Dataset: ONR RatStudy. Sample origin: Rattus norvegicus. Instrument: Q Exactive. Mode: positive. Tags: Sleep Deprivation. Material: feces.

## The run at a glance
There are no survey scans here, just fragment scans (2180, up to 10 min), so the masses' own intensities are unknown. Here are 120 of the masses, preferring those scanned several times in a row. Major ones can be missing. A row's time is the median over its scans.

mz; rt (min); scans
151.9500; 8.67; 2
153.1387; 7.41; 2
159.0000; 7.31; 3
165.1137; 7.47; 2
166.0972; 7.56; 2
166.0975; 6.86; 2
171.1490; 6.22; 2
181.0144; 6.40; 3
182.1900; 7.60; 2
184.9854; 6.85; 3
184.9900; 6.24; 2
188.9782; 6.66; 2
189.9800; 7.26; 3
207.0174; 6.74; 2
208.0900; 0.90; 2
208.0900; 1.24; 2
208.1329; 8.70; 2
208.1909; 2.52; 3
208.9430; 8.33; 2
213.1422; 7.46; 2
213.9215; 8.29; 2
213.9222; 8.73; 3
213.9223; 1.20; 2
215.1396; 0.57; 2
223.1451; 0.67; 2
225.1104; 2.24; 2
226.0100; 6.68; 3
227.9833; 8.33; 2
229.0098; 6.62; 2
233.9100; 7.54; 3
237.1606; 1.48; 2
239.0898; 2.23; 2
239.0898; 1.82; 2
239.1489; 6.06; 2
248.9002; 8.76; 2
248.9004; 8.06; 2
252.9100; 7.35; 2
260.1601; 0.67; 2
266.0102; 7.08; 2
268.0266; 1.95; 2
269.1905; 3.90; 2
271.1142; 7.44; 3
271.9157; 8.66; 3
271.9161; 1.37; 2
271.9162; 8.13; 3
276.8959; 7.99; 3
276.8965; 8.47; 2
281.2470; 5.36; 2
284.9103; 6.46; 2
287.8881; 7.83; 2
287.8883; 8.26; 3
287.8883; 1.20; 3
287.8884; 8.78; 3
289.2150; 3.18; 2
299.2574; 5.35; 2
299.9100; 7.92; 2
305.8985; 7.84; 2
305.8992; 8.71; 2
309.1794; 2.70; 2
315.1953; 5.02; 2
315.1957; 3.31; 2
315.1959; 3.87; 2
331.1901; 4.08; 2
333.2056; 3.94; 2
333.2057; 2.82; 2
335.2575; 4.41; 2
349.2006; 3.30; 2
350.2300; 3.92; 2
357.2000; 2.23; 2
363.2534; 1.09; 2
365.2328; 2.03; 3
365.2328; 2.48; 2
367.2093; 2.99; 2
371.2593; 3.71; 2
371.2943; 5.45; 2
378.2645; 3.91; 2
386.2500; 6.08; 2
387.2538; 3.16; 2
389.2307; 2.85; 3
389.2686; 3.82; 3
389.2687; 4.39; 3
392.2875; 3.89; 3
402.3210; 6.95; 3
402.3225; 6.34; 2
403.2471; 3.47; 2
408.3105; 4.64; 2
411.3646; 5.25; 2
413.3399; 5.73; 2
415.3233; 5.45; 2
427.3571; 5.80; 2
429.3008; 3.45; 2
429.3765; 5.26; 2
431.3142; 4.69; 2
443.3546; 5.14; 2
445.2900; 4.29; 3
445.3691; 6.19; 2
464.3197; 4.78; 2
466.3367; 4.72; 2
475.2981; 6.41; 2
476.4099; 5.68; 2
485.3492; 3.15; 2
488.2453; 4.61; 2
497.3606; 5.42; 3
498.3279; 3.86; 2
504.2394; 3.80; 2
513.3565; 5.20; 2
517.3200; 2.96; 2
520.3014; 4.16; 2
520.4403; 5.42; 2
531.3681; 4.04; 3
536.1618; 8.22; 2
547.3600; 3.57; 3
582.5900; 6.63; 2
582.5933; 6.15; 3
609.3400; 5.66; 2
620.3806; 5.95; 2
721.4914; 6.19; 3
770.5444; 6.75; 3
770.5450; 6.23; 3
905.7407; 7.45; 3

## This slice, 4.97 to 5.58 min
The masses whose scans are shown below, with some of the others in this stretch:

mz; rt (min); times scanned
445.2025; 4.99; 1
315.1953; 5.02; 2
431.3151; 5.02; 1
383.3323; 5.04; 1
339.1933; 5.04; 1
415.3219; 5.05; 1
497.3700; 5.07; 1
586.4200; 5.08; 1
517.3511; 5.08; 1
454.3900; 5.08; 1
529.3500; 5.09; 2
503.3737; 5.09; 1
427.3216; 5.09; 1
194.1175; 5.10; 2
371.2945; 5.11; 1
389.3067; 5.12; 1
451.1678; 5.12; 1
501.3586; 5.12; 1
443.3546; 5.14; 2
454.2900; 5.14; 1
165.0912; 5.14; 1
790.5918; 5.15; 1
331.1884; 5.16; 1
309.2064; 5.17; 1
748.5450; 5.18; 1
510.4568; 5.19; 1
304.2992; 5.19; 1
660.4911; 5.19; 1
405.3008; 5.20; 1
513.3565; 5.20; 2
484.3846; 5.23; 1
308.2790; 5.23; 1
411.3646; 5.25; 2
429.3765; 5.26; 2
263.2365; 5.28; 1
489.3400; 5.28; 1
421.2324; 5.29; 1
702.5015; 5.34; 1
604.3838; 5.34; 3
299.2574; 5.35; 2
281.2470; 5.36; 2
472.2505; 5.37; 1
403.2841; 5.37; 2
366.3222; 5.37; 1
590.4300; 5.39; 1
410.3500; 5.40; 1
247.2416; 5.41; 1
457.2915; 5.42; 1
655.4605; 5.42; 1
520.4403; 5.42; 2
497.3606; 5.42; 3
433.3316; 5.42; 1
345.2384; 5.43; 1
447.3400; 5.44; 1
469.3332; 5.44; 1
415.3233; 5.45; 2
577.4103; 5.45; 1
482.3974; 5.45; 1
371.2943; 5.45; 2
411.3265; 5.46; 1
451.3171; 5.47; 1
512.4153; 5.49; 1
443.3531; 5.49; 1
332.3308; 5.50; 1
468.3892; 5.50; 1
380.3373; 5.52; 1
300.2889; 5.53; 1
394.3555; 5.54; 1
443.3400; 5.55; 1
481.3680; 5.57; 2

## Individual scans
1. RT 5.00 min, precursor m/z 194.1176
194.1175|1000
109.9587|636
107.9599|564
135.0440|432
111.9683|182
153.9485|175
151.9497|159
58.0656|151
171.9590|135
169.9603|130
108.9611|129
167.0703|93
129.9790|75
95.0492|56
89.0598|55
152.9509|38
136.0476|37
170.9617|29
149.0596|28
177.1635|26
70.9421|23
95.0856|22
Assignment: Mass differences fit C3H9N to 135.0440. Likely formula C11H15NO2 ([M+H]+, ion C11H16NO2+). Much of the strong signal is not assigned to this ion.

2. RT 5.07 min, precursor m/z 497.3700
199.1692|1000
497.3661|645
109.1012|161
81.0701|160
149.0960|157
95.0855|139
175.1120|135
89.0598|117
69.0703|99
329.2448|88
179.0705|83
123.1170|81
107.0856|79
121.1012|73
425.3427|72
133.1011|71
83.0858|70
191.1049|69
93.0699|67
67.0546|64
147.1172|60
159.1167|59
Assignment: Small ions: 109.1012 C8H13+, 95.0855 C7H11+, 89.0598 C4H9O2+, 81.0701 C6H9+, 69.0703 C5H9+. Ranked ion formulas (unconfirmed): C26H49N4O5+, score 0.09. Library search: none.

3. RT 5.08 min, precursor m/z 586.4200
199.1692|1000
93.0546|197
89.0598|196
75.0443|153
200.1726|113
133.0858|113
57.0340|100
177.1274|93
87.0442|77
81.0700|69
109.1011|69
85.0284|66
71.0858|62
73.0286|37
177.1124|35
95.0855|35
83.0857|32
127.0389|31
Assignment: Best ion formula, uncertain: C28H60NO11+. A better scan would help confirm this.

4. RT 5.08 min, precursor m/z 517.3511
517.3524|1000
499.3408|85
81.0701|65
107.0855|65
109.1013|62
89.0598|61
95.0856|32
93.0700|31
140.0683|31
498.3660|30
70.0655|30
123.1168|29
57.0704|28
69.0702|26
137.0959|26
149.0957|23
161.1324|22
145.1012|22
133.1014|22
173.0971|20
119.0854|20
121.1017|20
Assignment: Mass differences fit H2O to 499.3408. Small ions: 109.1013 C8H13+, 107.0855 C8H11+, 95.0856 C7H11+, 89.0598 C4H9O2+, 81.0701 C6H9+. Ranked ion formulas (unconfirmed): C26H49N2O8+, score 0.16. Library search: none.

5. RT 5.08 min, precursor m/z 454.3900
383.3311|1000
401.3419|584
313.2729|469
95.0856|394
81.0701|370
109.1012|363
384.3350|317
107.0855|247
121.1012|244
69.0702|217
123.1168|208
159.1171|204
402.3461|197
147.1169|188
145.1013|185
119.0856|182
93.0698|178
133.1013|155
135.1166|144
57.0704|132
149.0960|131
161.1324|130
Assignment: Assigned ions: 401.3419 C27H45O2+, 383.3311 C27H43O+. Tentatively 5beta-cholestane-3alpha,7alpha,12alpha,26-tetrol, CC(CO)CCCC(C)C1CCC2C3C(O)CC4CC(O)CCC4(C)C3CC(O)C12C or a related isomer (C27H48O4, [M+NH4]+). Likely class: Steroids and steroid derivatives.
Candidates for C27H48O4 [M+NH4]+, with the chance of each: 5beta-cholestane-3alpha,7alpha,12alpha,26-tetrol, CC(CO)CCCC(C)C1CCC2C3C(O)CC4CC(O)CCC4(C)C3CC(O)C12C, p=11%; not listed, p=89%

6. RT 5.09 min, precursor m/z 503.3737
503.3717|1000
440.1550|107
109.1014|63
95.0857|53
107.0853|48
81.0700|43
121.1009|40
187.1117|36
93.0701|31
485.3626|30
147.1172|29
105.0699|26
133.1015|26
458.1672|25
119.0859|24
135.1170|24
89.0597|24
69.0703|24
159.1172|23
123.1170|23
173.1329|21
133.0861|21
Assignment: Mass differences fit H2O to 485.3626. Likely formula C31H50O5 ([M+H]+, ion C31H51O5+). A better scan would help confirm this.

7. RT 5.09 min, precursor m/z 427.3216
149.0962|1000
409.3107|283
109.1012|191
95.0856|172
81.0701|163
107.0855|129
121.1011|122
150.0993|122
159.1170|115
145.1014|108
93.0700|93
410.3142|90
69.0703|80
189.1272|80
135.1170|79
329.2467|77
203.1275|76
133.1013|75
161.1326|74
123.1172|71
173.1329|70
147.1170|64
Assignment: Mass differences fit H2O to 409.3107. Ion formula C28H43O3+; adduct and structure open. A better scan would help confirm this.

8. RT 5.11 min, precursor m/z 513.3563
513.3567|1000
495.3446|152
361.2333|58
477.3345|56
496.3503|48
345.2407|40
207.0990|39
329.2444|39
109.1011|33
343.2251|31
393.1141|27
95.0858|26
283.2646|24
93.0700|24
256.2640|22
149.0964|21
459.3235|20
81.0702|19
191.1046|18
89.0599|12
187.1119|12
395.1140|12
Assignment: Mass differences fit H2O to 495.3446, 2 H2O to 477.3345, 3 H2O to 459.3235. Best ion formula, uncertain: C32H49O5+. A better scan would help confirm this.
Candidates for C32H48O5 [M+H]+, with the chance of each: AKBA, CC(=O)OC1CCC2(C)C(CCC3(C)C2C(=O)C=C2C4C(C)C(C)CCC4(C)CCC23C)C1(C)C(=O)O, p=25%; not listed, p=75%

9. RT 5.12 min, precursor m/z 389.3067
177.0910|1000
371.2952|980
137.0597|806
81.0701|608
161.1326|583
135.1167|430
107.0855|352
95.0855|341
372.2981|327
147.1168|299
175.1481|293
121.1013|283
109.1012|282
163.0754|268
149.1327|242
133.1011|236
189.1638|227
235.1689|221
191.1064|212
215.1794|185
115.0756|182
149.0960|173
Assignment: Mass differences fit H2O to 371.2952. Ion formula C25H41O3+; adduct and structure open. Likely class: Steroids and steroid derivatives. A better scan would help confirm this.

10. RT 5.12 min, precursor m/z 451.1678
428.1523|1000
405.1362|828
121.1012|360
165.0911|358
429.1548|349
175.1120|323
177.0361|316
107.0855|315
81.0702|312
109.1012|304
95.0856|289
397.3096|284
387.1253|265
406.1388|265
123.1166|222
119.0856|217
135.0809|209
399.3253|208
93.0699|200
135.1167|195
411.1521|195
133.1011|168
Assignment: Small ions: 121.1012 C9H13+, 109.1012 C8H13+, 107.0855 C8H11+, 95.0856 C7H11+, 81.0702 C6H9+. No confident formula. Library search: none.

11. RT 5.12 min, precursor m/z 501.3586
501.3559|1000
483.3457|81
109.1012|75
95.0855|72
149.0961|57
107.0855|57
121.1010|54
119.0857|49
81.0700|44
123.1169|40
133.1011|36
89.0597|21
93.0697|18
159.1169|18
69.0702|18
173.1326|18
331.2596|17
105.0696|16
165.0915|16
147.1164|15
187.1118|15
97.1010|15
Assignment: Mass differences fit H2O to 483.3457. Best ion formula, uncertain: C31H49O5+. A better scan would help confirm this.

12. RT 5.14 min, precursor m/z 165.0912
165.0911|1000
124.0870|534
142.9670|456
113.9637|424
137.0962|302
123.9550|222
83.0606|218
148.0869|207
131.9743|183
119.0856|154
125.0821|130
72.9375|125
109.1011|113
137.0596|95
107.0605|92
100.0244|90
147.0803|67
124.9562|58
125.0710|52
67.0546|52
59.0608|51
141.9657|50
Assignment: Mass differences fit H2O to 147.0803, CO to 137.0962, C2H4 to 137.0596, CH2O2 to 119.0856. Assigned product ions: 137.0962 C9H13O+, 137.0596 C8H9O2+, 119.0856 C9H11+, 109.1011 C8H13+. Best ion formula, uncertain: C10H13O2+.

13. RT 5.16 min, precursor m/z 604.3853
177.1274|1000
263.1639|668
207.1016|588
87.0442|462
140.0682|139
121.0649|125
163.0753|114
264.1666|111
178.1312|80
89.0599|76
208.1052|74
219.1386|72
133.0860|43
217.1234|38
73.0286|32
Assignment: Fragments: 263.1639 C16H23O3+, 207.1016 C12H15O3+, 177.1274 C12H17O+, 163.0753 C10H11O2+, 121.0649 C8H9O+, 87.0442 C4H7O2+. [M+NH4]+ of C34H50O8, probably Cc1cc(CCC(=O)OCCOCCOCCOC(=O)CCc2cc(C)c(O)c(C(C)(C)C)c2)cc(C(C)(C)C)c1O. Likely class: Benzene and substituted derivatives.
Candidates for C34H50O8 [M+NH4]+, with the chance of each: Cc1cc(CCC(=O)OCCOCCOCCOC(=O)CCc2cc(C)c(O)c(C(C)(C)C)c2)cc(C(C)(C)C)c1O, p=85%; not listed, p=15%

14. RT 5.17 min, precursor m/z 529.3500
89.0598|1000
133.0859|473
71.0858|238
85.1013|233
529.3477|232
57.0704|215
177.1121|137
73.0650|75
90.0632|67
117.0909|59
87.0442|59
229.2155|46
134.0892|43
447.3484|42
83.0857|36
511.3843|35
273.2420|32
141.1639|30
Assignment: Peaks explained: 85.1013 C6H13+, 73.0650 C4H9O+, 71.0858 C5H11+, 57.0704 C4H9+. Best ion formula, uncertain: C30H50NaO6+.

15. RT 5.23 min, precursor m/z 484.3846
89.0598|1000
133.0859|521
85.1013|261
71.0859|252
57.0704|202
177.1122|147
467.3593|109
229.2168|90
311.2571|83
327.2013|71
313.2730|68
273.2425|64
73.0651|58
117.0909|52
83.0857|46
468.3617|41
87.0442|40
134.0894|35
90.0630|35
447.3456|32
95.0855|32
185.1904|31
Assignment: Mass differences fit NH3 to 467.3593. Assigned ions: 133.0859 C6H13O3+, 89.0598 C4H9O2+, 85.1013 C6H13+, 71.0859 C5H11+. Tentatively CCCCCCCCCCOCCOCCOCCOCCOCCOCCOCCO or a related isomer (C24H50O8, [M+NH4]+). Likely class: Organooxygen compounds.

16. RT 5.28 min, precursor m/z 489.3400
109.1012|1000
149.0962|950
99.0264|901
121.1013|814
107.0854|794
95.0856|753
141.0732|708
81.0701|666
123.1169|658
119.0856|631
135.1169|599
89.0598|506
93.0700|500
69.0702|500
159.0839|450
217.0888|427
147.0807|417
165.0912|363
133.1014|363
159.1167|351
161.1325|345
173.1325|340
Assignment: Comes out with scan 15, and together they fit one molecule, C24H50O8, as [M+NH4]+ there and [M+Na]+ here. Tentatively CCCCCCCCCCOCCOCCOCCOCCOCCOCCOCCO or a related isomer (C24H50O8, [M+Na]+). Likely class: Organooxygen compounds. This ion alone may not settle the call.

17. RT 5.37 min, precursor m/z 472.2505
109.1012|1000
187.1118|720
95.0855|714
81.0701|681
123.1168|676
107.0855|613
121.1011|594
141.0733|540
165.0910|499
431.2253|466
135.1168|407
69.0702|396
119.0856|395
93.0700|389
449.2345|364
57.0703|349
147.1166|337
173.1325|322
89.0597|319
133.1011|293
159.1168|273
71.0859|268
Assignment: Small ions: 123.1168 C9H15+, 109.1012 C8H13+, 107.0855 C8H11+, 95.0855 C7H11+, 81.0701 C6H9+. Ranked ion formulas (unconfirmed): C27H38NO4S+, score 0.26. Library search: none.

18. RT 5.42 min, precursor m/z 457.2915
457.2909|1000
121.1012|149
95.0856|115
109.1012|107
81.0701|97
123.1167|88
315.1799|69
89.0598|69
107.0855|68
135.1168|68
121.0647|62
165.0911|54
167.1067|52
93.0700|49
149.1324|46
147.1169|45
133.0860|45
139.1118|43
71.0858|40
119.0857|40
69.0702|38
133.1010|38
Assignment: Small ions: 123.1167 C9H15+, 121.1012 C9H13+, 109.1012 C8H13+, 95.0856 C7H11+, 81.0701 C6H9+. Ranked ion formulas (unconfirmed): C23H41N2O7+, score 0.16. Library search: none.

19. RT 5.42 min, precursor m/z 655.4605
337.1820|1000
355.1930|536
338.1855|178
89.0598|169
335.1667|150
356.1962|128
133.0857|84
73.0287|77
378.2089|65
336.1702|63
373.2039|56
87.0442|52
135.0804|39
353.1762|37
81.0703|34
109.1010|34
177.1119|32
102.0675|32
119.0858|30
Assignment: Small ions: 89.0598 C4H9O2+, 87.0442 C4H7O2+, 73.0287 C3H5O2+. Ranked ion formulas (unconfirmed): C37H67O7S+, score 0.42. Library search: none.

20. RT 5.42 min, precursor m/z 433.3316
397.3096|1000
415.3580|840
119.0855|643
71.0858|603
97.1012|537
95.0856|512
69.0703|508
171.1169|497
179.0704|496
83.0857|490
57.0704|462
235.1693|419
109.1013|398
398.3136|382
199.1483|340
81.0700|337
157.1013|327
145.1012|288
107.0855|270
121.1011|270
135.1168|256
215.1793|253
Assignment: Mass differences fit 2 H2O to 397.3096. Best ion formula, uncertain: C27H45O4+.
Candidates for C27H44O4 [M+H]+, with the chance of each: CC(C)CCCC(C)C1CCC2C3CC(=O)OC45OC4C(O)CCC5(C)C3CCC12C, p=6%; Calcitetrol, C=C1C(=CC=C2CCCC3(C)C2CCC3C(C)CCC(O)C(C)(C)O)CC(O)CC1O, p=6%; not listed, p=88%

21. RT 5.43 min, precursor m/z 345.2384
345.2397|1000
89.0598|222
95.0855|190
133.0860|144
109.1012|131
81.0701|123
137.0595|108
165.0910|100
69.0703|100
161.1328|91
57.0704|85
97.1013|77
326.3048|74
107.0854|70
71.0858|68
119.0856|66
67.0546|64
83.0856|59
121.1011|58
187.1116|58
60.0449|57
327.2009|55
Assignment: Small ions: 109.1012 C8H13+, 95.0855 C7H11+, 89.0598 C4H9O2+, 81.0701 C6H9+, 69.0703 C5H9+. Ranked ion formulas (unconfirmed): C17H33N2O5+, score 0.47. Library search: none.

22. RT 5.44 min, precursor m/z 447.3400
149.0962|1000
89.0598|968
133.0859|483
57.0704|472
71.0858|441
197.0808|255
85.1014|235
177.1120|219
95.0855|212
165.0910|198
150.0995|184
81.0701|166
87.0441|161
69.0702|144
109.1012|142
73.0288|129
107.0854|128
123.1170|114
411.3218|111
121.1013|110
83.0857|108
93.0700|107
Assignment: Small ions: 95.0855 C7H11+, 89.0598 C4H9O2+, 85.1014 C6H13+, 71.0858 C5H11+, 57.0704 C4H9+. Ranked ion formulas (unconfirmed): C23H47N2O6+, score 0.29. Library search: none.

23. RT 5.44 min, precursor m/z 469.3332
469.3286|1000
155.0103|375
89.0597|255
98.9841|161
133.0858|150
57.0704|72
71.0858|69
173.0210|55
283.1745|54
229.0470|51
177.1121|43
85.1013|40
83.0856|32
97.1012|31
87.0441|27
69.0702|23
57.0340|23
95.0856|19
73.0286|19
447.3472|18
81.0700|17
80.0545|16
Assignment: Small ions: 89.0597 C4H9O2+, 85.1013 C6H13+, 83.0856 C6H11+, 71.0858 C5H11+, 57.0704 C4H9+. No confident formula. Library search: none.

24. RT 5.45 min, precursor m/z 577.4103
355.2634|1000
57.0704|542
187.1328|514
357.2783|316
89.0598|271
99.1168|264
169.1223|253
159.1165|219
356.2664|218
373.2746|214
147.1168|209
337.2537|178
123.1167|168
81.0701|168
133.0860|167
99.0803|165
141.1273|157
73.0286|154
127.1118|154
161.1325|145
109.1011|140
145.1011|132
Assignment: Best ion formula, uncertain: C34H57O7+.

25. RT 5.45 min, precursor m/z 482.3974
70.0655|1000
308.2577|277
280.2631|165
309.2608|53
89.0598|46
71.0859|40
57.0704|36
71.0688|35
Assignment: Small ions: 70.0655 C4H8N+. Ranked ion formulas (unconfirmed): C27H52N3O4+, score 0.58. If right, neutral C27H51N3O4, [M+H]+. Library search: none.

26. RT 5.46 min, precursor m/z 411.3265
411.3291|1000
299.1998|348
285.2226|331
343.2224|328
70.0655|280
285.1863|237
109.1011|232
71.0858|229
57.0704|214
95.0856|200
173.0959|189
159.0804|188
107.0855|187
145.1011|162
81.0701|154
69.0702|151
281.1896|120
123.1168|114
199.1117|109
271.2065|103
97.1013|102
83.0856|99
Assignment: Small ions: 109.1011 C8H13+, 95.0856 C7H11+, 71.0858 C5H11+, 70.0655 C4H8N+, 57.0704 C4H9+. No confident formula. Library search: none.

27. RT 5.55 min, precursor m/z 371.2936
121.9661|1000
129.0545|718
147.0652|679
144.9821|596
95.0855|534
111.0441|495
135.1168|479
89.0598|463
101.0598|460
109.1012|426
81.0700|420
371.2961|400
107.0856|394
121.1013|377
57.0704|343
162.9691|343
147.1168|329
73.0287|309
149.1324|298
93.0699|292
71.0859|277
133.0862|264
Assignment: Peaks explained: 111.0441 C6H7O2+, 95.0855 C7H11+. Best ion formula, uncertain: C25H39O2+.

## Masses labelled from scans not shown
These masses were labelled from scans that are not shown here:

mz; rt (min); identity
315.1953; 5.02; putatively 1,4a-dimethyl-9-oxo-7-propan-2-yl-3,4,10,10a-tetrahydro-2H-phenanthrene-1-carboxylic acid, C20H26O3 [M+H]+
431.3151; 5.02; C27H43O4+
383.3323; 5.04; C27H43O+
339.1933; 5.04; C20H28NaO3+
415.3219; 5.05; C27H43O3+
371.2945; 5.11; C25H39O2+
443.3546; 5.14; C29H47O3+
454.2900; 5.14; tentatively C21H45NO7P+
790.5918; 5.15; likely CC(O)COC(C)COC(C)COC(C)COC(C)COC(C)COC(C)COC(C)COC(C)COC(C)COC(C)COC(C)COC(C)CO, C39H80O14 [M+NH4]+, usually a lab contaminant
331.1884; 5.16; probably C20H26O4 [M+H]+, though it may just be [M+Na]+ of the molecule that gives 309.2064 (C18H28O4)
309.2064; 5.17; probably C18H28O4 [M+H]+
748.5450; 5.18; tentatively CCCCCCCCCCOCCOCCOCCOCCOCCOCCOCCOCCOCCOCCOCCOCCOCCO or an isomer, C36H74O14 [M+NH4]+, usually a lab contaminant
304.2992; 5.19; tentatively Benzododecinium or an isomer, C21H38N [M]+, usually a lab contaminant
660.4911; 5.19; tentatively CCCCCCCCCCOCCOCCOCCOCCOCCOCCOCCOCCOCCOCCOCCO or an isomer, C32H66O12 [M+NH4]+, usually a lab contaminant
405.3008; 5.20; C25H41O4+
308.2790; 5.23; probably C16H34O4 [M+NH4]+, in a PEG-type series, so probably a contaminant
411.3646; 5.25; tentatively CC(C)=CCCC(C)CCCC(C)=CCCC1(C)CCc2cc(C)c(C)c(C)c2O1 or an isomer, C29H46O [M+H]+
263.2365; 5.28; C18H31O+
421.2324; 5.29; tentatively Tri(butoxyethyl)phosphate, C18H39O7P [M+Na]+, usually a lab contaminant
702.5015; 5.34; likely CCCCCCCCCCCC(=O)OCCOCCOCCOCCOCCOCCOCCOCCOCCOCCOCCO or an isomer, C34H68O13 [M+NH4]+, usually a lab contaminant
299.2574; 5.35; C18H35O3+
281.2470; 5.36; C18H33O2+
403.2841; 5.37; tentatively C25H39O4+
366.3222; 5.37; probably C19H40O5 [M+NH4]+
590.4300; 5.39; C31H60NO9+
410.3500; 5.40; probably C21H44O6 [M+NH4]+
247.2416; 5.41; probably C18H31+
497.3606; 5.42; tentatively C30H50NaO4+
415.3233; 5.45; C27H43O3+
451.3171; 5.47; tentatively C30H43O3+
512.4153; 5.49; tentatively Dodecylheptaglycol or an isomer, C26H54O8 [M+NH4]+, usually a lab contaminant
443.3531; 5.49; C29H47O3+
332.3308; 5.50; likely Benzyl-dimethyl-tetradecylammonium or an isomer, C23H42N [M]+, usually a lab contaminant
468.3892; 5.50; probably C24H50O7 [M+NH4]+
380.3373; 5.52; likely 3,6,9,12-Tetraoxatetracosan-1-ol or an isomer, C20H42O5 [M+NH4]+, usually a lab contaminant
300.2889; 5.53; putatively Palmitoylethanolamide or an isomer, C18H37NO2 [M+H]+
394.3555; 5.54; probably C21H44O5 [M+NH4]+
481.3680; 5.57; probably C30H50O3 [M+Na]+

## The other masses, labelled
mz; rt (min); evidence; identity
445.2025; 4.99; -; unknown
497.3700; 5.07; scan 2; unknown
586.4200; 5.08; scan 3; tentatively C28H60NO11+
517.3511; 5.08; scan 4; unknown
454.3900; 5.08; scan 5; tentatively 5beta-cholestane-3alpha,7alpha,12alpha,26-tetrol or an isomer, C27H48O4 [M+NH4]+
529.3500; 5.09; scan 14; tentatively C30H50NaO6+
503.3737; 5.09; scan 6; probably C31H50O5 [M+H]+
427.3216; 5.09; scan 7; probably C28H43O3+
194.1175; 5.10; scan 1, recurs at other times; probably C11H15NO2 [M+H]+ (the spectrum may be mixed) (perhaps background, or a peak's tail)
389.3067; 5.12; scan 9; probably C25H41O3+
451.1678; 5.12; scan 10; unknown
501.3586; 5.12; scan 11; tentatively C31H49O5+
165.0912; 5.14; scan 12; tentatively C10H13O2+
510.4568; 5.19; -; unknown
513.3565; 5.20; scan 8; tentatively C32H49O5+
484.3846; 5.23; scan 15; tentatively CCCCCCCCCCOCCOCCOCCOCCOCCOCCOCCO or an isomer, C24H50O8 [M+NH4]+, usually a lab contaminant
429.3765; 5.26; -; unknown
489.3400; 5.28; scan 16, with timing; probably [M+Na]+ of the molecule that gives 484.3846 (tentatively CCCCCCCCCCOCCOCCOCCOCCOCCOCCOCCO or an isomer), usually a lab contaminant
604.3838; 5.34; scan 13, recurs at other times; likely Cc1cc(CCC(=O)OCCOCCOCCOC(=O)CCc2cc(C)c(O)c(C(C)(C)C)c2)cc(C(C)(C)C)c1O, C34H50O8 [M+NH4]+, usually a lab contaminant (perhaps background, or a peak's tail)
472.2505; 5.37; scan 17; unknown
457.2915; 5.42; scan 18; unknown
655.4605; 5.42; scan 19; unknown
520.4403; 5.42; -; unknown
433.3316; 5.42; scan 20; tentatively C27H45O4+
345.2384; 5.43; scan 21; unknown
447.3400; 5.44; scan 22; unknown
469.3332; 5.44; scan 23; unknown
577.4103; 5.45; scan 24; tentatively C34H57O7+
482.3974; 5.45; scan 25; unknown
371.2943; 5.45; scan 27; tentatively C25H39O2+
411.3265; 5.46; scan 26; unknown
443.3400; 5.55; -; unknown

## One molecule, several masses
- At 5.23 min, 2 masses probably come from one molecule, tentatively CCCCCCCCCCOCCOCCOCCOCCOCCOCCOCCO or an isomer (C24H50O8), usually a lab contaminant: 484.3846 [M+NH4]+ and 489.3400 [M+Na]+.